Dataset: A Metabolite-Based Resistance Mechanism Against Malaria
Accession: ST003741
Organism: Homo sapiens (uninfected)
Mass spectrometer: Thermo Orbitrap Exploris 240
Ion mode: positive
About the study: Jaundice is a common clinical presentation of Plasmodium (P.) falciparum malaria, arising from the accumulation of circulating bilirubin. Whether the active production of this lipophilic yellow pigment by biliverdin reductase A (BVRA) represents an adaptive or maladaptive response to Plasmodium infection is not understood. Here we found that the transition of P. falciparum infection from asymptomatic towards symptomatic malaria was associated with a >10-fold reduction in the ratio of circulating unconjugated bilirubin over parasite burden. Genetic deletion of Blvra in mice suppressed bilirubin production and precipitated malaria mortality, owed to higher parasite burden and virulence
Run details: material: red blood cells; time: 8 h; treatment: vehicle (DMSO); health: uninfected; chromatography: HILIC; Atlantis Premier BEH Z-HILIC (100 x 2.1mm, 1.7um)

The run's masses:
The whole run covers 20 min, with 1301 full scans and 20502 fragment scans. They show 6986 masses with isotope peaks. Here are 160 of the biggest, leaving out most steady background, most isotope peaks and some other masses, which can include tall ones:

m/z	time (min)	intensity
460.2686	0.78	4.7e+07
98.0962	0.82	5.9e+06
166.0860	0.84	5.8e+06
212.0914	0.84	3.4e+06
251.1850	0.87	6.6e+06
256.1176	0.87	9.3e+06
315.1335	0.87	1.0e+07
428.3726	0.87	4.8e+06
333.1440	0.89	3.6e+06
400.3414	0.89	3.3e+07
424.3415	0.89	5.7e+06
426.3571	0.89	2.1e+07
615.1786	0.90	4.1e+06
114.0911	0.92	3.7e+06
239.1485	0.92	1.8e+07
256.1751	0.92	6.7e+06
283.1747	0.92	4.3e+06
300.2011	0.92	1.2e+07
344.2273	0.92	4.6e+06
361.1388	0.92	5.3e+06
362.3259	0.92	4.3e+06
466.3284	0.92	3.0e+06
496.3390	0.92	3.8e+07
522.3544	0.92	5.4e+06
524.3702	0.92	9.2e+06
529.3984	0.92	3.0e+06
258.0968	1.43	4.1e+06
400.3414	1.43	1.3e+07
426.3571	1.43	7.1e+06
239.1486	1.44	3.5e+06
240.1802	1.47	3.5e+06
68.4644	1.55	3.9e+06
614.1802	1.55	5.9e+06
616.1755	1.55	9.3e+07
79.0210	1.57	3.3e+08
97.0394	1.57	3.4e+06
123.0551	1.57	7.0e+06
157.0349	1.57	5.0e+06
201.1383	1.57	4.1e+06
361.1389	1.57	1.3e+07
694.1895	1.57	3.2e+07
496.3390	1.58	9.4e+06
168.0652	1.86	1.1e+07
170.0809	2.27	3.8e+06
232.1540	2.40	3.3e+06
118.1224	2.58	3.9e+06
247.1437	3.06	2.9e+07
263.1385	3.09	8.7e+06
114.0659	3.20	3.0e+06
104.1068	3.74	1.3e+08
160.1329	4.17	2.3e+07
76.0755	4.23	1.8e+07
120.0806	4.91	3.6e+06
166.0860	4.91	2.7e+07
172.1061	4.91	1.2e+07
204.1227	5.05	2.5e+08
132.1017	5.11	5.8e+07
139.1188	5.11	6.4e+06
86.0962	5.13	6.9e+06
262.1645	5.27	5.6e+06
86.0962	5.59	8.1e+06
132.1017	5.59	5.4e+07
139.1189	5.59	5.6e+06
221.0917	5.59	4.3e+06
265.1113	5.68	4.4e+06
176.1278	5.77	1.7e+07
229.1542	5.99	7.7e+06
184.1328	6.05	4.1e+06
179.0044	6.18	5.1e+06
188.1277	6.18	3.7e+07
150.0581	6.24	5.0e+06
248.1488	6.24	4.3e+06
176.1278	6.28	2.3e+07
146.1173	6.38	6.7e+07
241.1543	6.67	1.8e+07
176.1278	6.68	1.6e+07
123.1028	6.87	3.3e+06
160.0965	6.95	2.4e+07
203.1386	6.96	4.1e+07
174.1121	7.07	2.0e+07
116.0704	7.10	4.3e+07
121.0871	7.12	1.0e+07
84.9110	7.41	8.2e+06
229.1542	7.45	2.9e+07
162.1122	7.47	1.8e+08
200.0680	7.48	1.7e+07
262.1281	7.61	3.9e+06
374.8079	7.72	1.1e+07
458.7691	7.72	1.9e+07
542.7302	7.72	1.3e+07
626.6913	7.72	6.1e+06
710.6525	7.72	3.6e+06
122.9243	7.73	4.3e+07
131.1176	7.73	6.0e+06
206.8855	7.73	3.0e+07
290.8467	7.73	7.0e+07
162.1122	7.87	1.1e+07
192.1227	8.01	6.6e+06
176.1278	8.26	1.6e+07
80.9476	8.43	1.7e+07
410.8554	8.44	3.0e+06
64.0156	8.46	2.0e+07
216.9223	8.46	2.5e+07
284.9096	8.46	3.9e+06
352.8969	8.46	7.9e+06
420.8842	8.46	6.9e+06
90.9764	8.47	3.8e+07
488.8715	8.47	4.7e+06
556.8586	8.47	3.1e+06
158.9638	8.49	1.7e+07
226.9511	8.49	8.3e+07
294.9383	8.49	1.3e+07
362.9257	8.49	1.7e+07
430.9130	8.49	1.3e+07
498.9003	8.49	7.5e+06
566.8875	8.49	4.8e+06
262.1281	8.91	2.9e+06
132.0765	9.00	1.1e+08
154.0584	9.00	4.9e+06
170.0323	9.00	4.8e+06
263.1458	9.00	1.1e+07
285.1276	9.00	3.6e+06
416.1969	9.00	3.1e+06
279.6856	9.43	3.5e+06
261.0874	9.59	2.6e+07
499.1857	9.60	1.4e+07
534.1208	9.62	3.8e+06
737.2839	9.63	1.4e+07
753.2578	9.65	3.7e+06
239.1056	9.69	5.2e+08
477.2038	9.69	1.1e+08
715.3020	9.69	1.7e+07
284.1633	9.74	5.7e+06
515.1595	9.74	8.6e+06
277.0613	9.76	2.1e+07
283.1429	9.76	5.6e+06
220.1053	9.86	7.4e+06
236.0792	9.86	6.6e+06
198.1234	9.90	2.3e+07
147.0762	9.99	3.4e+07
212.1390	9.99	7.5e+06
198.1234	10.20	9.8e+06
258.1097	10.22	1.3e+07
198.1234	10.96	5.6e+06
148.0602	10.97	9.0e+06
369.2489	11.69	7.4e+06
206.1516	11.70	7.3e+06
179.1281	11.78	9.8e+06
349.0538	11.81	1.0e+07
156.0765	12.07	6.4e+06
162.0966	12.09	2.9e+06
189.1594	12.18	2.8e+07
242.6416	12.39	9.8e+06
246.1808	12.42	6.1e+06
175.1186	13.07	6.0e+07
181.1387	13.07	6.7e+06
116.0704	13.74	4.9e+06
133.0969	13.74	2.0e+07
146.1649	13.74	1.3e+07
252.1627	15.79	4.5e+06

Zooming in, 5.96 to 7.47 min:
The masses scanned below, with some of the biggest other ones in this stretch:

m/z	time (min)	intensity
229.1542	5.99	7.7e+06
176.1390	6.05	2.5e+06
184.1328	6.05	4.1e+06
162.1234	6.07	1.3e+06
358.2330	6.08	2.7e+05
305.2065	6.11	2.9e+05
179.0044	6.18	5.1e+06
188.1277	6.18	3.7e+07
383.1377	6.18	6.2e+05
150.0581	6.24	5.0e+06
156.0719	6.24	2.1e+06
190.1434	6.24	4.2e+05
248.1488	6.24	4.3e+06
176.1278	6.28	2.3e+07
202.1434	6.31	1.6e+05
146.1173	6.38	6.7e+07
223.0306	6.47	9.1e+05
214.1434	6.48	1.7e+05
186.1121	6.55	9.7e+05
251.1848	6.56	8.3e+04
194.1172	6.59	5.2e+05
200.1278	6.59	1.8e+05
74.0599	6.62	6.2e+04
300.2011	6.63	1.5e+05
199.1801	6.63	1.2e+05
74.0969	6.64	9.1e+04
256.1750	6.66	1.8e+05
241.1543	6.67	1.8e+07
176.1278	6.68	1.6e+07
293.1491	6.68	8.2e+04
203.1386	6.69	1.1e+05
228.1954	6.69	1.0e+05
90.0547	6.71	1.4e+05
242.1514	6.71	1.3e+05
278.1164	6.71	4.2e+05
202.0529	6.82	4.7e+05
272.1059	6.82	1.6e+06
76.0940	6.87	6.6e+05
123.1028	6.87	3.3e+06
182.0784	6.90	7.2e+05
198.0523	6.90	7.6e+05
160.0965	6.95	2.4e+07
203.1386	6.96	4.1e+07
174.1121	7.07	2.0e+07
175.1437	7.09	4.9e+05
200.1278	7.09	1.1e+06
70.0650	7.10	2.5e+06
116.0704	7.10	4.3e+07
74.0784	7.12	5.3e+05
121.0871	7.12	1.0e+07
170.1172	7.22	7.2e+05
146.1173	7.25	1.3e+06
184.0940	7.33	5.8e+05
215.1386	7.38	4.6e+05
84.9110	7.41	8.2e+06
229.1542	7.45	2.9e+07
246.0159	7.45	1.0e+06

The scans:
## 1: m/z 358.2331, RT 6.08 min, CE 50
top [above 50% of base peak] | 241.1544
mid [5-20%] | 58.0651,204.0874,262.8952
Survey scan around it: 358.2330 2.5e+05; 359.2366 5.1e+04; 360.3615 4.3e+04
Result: The ion is C17H32N3O5+.
Peak formulas, by exact mass: m/z 58.0651 C3H8N+; m/z 204.0874 C8H14NO5+ (loss of C9H18N2); m/z 241.1544 C12H21N2O3+ (loss of C5H11NO2)

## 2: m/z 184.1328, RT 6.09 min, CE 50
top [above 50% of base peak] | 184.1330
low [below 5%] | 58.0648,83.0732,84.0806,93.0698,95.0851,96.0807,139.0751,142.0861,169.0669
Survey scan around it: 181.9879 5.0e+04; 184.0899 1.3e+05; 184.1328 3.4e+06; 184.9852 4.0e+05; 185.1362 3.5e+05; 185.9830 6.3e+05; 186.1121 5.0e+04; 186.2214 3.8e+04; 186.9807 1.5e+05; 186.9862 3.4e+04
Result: The ion is C10H18NO2+.
Peak formulas, by exact mass: m/z 58.0648 C3H8N+ (loss of C7H10O2); m/z 84.0806 C5H10N+ (loss of C5H8O2); m/z 93.0698 C7H9+ (loss of C3H9NO2); m/z 95.0851 C7H11+ (loss of C3H7NO2); m/z 96.0807 C6H10N+ (loss of C4H8O2); m/z 139.0751 C8H11O2+ (loss of C2H7N); m/z 142.0861 C7H12NO2+ (loss of C3H6); m/z 184.1330 precursor

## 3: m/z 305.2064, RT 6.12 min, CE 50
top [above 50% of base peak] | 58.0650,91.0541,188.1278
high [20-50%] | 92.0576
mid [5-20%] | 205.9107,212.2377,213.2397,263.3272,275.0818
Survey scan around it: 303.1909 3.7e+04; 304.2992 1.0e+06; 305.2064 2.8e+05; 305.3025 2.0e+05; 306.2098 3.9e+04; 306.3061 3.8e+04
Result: Tentative composition C14H29N2O5+.
Peak formulas, by exact mass: m/z 58.0650 C3H8N+; m/z 91.0541 C7H7+; m/z 188.1278 C9H18NO3+ (loss of C5H11NO2)

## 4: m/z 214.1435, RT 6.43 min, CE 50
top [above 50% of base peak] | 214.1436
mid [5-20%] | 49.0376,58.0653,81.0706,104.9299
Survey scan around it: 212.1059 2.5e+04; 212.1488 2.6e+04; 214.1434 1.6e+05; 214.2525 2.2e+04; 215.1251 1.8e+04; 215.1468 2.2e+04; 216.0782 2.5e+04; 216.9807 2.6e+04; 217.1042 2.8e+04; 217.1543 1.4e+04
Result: The ion is C11H20NO3+.
Peak formulas, by exact mass: m/z 58.0653 C3H8N+ (loss of C8H12O3); m/z 81.0706 C6H9+ (loss of C5H11NO3); m/z 214.1436 precursor

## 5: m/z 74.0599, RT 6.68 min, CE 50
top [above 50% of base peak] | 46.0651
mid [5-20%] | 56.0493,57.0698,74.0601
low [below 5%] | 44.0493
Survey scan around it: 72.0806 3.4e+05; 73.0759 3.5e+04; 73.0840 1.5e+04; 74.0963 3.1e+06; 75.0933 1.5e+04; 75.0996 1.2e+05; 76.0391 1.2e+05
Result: C3H8NO+; most likely C3H7NO as [M+H]+. No structure assigned. The spectrum may be mixed.
Peak formulas, by exact mass: m/z 44.0493 C2H6N+ (loss of CH2O); m/z 46.0651 C2H8N+ (loss of CO); m/z 56.0493 C3H6N+ (loss of H2O); m/z 74.0601 precursor
Ranked candidates for C3H7NO [M+H]+: 0.49 Dimethylformamide, CN(C)C=O; 0.11 N-Methylacetamide, CNC(C)=O; 0.40 none of these

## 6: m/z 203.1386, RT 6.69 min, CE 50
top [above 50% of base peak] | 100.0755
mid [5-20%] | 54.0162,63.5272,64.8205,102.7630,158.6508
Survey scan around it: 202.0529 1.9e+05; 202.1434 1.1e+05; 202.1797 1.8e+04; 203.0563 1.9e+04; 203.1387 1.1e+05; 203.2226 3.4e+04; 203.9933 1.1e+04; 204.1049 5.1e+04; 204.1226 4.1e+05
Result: The ion is C9H19N2O3+. This scan alone may not settle the call.
Peak formulas, by exact mass: m/z 100.0755 C5H10NO+ (loss of C4H9NO2)

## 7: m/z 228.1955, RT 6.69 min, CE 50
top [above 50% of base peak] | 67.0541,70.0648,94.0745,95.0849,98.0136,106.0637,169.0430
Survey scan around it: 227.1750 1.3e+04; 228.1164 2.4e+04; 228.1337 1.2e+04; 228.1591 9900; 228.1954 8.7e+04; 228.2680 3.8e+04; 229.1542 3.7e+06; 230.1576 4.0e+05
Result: Tentative composition C13H26NO2+. The spectrum may be mixed.

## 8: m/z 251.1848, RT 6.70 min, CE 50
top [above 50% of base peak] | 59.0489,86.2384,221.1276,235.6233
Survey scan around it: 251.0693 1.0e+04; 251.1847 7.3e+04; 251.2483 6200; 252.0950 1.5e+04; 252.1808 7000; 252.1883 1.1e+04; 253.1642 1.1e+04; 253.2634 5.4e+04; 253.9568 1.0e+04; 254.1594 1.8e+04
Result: The ion is C12H27O5+. This scan alone may not settle the call. Some main peaks are unassigned, so the spectrum may be mixed.

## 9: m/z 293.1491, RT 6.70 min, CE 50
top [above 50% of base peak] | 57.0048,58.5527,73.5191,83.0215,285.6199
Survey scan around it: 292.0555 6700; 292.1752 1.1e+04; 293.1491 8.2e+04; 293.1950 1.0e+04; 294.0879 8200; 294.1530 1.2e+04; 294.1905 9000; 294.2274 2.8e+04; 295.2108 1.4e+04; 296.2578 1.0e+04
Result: Tentative composition C15H21N2O4+. This scan alone may not settle the call. Some main peaks are unassigned, so the spectrum may be mixed.

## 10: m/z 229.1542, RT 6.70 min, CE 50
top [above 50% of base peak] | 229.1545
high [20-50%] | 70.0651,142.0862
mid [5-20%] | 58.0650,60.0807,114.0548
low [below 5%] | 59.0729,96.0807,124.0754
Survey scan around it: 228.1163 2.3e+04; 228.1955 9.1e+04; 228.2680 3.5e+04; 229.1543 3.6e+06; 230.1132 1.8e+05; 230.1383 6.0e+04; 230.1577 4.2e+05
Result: Tentatively Tmap, CC(C(=O)N1CCCC1C(=O)[O-])[N+](C)(C)C (C11H21N2O3, [M]+). Likely class: Carboxylic acids and derivatives.
Peak formulas, by exact mass: m/z 58.0650 C3H8N+ (loss of C8H13NO3); m/z 60.0807 C3H10N+ (loss of C8H11NO3); m/z 70.0651 C4H8N+ (loss of C7H13NO3); m/z 96.0807 C6H10N+ (loss of C5H11NO3); m/z 114.0548 C5H8NO2+ (loss of C6H13NO); m/z 124.0754 C7H10NO+ (loss of C4H11NO2); m/z 142.0862 C7H12NO2+ (loss of C4H9NO); m/z 229.1545 precursor
Ranked candidates for C11H20N2O3 [M]+: 0.70 Tmap, CC(C(=O)N1CCCC1C(=O)[O-])[N+](C)(C)C; 0.30 none of these

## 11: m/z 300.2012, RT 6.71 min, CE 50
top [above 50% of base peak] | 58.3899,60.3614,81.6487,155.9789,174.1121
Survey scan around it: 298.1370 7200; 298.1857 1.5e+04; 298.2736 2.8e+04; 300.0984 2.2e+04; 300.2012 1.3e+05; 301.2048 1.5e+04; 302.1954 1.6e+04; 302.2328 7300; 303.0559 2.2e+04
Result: The ion is C12H30NO7+. This scan alone may not settle the call. Some main peaks are unassigned, so the spectrum may be mixed.

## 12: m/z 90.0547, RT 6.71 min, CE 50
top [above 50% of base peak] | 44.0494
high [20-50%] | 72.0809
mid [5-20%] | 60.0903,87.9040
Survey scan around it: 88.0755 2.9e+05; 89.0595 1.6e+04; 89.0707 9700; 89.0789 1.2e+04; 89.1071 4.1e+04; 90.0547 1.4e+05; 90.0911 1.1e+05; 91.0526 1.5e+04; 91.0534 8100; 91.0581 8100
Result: C3H8NO2+; most likely C3H7NO2 as [M+H]+. No structure assigned.
Peak formulas, by exact mass: m/z 44.0494 C2H6N+ (loss of CH2O2)
Ranked candidates for C3H7NO2 [M+H]+: 0.34 Sarcosine, CNCC(=O)O; 0.66 none of these

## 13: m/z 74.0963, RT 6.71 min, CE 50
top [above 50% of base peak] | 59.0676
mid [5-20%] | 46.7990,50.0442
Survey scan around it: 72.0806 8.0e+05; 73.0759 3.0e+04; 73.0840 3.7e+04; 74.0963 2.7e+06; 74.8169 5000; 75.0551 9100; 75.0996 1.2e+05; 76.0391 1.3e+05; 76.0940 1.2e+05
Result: Tentative composition C4H12N+. This scan alone may not settle the call. Some main peaks are unassigned, so the spectrum may be mixed.

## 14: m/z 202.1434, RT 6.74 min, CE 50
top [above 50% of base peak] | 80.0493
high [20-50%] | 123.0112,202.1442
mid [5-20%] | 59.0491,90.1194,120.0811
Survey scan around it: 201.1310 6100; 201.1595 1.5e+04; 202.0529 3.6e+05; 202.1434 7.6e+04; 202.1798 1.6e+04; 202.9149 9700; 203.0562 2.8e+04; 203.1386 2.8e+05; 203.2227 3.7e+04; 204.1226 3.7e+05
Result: Tentative composition C10H20NO3+. The spectrum may be mixed.
Peak formulas, by exact mass: m/z 59.0491 C3H7O+ (loss of C7H13NO2); m/z 80.0493 C5H6N+; m/z 120.0811 C8H10N+; m/z 202.1442 precursor

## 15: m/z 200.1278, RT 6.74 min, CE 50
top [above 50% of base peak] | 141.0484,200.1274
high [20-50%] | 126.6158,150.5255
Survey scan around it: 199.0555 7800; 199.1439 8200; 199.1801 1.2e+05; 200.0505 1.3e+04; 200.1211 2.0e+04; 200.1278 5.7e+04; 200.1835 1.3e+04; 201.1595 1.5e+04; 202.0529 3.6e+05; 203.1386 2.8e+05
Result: Tentative composition C10H18NO3+. This scan alone may not settle the call. Some main peaks are unassigned, so the spectrum may be mixed. The spectrum may be mixed.

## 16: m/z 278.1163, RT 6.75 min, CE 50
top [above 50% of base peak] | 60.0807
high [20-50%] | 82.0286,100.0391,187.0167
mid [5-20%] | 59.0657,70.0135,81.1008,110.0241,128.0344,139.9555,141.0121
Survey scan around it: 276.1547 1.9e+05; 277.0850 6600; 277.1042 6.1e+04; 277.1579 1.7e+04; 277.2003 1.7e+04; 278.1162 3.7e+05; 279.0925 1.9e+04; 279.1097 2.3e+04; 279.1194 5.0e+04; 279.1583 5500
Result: Tentative composition C10H20N3O4S+. This scan alone may not settle the call.
Peak formulas, by exact mass: m/z 60.0807 C3H10N+; m/z 82.0286 C4H4NO+ (loss of C6H16N2O3S); m/z 100.0391 C4H6NO2+ (loss of C6H14N2O2S); m/z 110.0241 C5H4NO2+; m/z 128.0344 C5H6NO3+ (loss of C5H14N2OS); m/z 141.0121 C5H5N2OS+

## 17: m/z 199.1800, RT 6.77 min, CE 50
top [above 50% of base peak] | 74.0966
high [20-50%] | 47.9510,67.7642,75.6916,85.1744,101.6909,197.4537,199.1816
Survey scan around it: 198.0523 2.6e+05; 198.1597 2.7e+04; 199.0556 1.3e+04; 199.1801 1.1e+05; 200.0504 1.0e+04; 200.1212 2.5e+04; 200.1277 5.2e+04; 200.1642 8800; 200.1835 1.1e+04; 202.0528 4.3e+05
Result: The ion is C11H23N2O+. This scan alone may not settle the call. Some main peaks are unassigned, so the spectrum may be mixed.

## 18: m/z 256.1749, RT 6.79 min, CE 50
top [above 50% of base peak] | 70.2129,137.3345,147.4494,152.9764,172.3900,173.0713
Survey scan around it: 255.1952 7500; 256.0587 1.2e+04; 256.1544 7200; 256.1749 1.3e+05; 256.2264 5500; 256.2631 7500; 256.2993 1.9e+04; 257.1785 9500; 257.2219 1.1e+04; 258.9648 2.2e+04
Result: Tentative composition C10H26NO6+. Another ion of the same compound would help confirm this. Some main peaks are unassigned, so the spectrum may be mixed.

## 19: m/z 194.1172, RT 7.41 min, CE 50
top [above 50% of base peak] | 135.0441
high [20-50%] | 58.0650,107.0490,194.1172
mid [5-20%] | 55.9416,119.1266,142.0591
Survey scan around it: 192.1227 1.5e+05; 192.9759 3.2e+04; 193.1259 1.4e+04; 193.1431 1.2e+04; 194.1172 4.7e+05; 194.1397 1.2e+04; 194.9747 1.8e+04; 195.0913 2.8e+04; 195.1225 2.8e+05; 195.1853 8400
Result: Mass differences fit C3H9N to 135.0441.

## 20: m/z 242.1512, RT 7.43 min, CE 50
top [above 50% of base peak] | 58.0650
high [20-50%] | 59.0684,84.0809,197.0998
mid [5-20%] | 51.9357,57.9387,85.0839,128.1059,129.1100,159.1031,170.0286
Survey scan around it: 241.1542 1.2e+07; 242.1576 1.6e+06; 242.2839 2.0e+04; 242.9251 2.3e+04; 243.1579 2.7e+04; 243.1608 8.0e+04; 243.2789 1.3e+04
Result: Not annotated. The spectrum may be mixed.

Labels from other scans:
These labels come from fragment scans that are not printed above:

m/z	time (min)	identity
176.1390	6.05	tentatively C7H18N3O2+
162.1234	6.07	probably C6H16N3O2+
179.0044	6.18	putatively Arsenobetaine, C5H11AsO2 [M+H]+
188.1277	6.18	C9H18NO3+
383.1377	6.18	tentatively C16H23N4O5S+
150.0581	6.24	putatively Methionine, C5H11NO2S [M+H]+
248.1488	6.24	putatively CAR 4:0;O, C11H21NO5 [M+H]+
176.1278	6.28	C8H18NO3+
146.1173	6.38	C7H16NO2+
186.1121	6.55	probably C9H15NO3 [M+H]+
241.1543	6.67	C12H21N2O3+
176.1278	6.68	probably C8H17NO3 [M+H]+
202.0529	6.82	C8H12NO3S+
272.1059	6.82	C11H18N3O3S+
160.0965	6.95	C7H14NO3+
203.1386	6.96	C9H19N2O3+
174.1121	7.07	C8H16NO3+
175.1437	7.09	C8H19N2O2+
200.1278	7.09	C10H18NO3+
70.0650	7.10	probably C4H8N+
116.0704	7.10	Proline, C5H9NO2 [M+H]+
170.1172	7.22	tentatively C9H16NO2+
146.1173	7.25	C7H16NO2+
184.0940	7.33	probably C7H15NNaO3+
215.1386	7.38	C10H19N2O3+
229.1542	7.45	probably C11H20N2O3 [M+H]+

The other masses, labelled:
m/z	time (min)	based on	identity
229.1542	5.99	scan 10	tentatively Tmap, C11H21N2O3 [M]+
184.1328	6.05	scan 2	C10H18NO2+
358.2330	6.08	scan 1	C17H32N3O5+
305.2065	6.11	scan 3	tentatively C14H29N2O5+
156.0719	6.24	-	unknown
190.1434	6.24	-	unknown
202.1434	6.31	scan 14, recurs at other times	tentatively C10H20NO3+ (the spectrum may be mixed) (perhaps background, or a peak's tail)
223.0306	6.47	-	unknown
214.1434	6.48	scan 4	C11H20NO3+
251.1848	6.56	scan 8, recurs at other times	probably C12H27O5+ (the spectrum may be mixed) (perhaps background, or a peak's tail)
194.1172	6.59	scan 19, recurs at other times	unknown (perhaps background, or a peak's tail)
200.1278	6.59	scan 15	tentatively C10H18NO3+ (the spectrum may be mixed)
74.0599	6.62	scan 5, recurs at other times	probably C3H7NO [M+H]+ (the spectrum may be mixed) (perhaps background, or a peak's tail)
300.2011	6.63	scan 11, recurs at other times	probably C12H30NO7+ (the spectrum may be mixed) (perhaps background, or a peak's tail)
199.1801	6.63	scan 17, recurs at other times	probably C11H23N2O+ (the spectrum may be mixed) (perhaps background, or a peak's tail)
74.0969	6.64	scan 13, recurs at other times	tentatively C4H12N+ (the spectrum may be mixed) (perhaps background, or a peak's tail)
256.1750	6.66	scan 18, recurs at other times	tentatively C10H26NO6+ (the spectrum may be mixed) (perhaps background, or a peak's tail)
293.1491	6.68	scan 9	tentatively C15H21N2O4+ (the spectrum may be mixed)
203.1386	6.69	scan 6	probably C9H19N2O3+
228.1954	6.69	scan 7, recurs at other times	tentatively C13H26NO2+ (the spectrum may be mixed) (perhaps background, or a peak's tail)
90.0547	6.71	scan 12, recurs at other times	probably C3H7NO2 [M+H]+ (perhaps background, or a peak's tail)
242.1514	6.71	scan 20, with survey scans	probably an isotope peak of 241.1543
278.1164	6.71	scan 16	tentatively C10H20N3O4S+
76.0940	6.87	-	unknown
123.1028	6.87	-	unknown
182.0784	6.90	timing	probably [M+Na]+ of the molecule that gives 160.0965 (C7H13NO3)
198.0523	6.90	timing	probably [M+K]+ of the molecule that gives 160.0965 (C7H13NO3)
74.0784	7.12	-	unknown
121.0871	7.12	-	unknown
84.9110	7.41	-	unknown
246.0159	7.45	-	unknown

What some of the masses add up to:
- At 6.95 min, 3 masses probably come from one molecule, C7H13NO3: 160.0965 [M+H]+, 182.0784 [M+Na]+ and 198.0523 [M+K]+.